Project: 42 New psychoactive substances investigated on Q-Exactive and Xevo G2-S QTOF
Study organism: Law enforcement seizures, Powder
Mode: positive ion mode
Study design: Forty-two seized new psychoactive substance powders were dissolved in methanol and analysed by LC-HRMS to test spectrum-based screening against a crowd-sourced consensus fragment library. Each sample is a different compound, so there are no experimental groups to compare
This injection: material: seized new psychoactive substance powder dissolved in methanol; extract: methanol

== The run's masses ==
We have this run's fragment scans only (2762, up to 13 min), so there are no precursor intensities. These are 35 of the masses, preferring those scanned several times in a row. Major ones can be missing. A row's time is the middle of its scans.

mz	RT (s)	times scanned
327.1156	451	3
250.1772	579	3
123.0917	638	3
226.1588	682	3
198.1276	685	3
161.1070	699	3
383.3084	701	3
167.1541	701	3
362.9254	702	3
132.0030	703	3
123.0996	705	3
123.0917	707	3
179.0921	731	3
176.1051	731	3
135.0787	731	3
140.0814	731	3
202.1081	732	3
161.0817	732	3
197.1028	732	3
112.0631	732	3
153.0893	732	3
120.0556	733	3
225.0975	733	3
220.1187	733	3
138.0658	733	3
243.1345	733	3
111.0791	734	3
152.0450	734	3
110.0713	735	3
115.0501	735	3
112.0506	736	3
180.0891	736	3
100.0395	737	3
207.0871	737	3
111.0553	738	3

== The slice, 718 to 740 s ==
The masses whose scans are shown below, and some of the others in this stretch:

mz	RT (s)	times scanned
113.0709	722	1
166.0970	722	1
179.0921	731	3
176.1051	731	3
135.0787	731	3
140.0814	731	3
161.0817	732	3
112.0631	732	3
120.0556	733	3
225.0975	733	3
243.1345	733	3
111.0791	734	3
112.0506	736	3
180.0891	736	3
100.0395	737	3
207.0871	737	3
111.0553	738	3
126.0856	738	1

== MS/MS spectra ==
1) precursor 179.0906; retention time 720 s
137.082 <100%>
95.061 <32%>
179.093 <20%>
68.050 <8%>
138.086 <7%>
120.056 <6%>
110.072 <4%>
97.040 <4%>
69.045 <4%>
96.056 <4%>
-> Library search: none. Formula: undetermined. Small ions: 95.061 C5H7N2+, 68.050 C4H6N+.

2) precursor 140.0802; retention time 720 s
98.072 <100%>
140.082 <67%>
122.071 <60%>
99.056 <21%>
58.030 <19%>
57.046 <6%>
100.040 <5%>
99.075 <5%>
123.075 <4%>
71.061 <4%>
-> Likely formula C6H9N3O ([M+H]+, ion C6H10N3O+).
Ranked candidates for C6H9N3O [M+H]+:
- N-(1-methylpyrazol-4-yl)acetamide, CC(=O)Nc1cnn(C)c1, p=0.07
- N-(2-methyl-1H-imidazol-5-yl)acetamide, CC(=O)Nc1cnc(C)[nH]1, p=0.06
- something else, p=0.87
Fragment ions:
- 57.046 C2H5N2+ (loss of C4H5NO)
- 58.030 C2H4NO+ (loss of C4H6N2)
- 98.072 C4H8N3+ (loss of C2H2O)
- 99.056 C4H7N2O+ (loss of C2H3N)
- 122.071 C6H8N3+ (loss of H2O)
- 140.082 precursor

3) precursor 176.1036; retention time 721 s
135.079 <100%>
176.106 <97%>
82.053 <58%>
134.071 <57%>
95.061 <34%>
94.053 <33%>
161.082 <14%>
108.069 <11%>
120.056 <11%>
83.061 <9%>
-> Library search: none. Formula: undetermined. Small ions: 83.061 C4H7N2+.

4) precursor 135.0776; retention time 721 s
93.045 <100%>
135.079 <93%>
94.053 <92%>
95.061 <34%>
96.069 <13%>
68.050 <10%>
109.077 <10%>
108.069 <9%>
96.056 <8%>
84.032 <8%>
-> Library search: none. Formula: undetermined. Small ions: 68.050 C4H6N+.

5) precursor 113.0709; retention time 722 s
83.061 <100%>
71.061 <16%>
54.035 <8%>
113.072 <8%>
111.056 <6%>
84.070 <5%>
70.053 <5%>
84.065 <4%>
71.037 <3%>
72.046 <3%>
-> Likely formula C5H8N2O ([M+H]+, ion C5H9N2O+).
Fragment ions:
- 54.035 C3H4N+ (loss of C2H5NO)
- 71.061 C3H7N2+ (loss of C2H2O)
- 83.061 C4H7N2+ (loss of CH2O)
- 113.072 precursor

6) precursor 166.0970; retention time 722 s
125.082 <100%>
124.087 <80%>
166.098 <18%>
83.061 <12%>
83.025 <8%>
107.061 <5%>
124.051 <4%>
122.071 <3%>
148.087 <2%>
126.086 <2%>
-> Likely formula C8H11N3O ([M+H]+, ion C8H12N3O+).

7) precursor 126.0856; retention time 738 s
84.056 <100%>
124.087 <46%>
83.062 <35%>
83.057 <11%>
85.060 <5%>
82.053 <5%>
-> Best ion formula, uncertain: C5H9N4+. The selected precursor is its M+1 isotope peak.

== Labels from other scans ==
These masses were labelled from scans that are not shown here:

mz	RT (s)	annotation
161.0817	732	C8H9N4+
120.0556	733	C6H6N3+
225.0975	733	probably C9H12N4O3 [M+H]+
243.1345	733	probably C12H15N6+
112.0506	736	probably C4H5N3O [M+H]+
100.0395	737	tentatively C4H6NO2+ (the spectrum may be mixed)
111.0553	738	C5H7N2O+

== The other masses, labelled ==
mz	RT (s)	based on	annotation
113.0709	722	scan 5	probably C5H8N2O [M+H]+
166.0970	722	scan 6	probably C8H11N3O [M+H]+
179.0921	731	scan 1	unknown
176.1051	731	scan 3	unknown
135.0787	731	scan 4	unknown
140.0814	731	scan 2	probably C6H9N3O [M+H]+
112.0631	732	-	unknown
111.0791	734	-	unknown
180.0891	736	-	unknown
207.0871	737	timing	probably [M+H-H2O]+ of the molecule that gives 225.0975 (C9H12N4O3)
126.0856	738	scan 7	perhaps an isotope peak of C5H9N4+

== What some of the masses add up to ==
- At 733 s, 2 masses probably come from one molecule, C9H12N4O3: 225.0975 [M+H]+ and 207.0871 [M+H-H2O]+.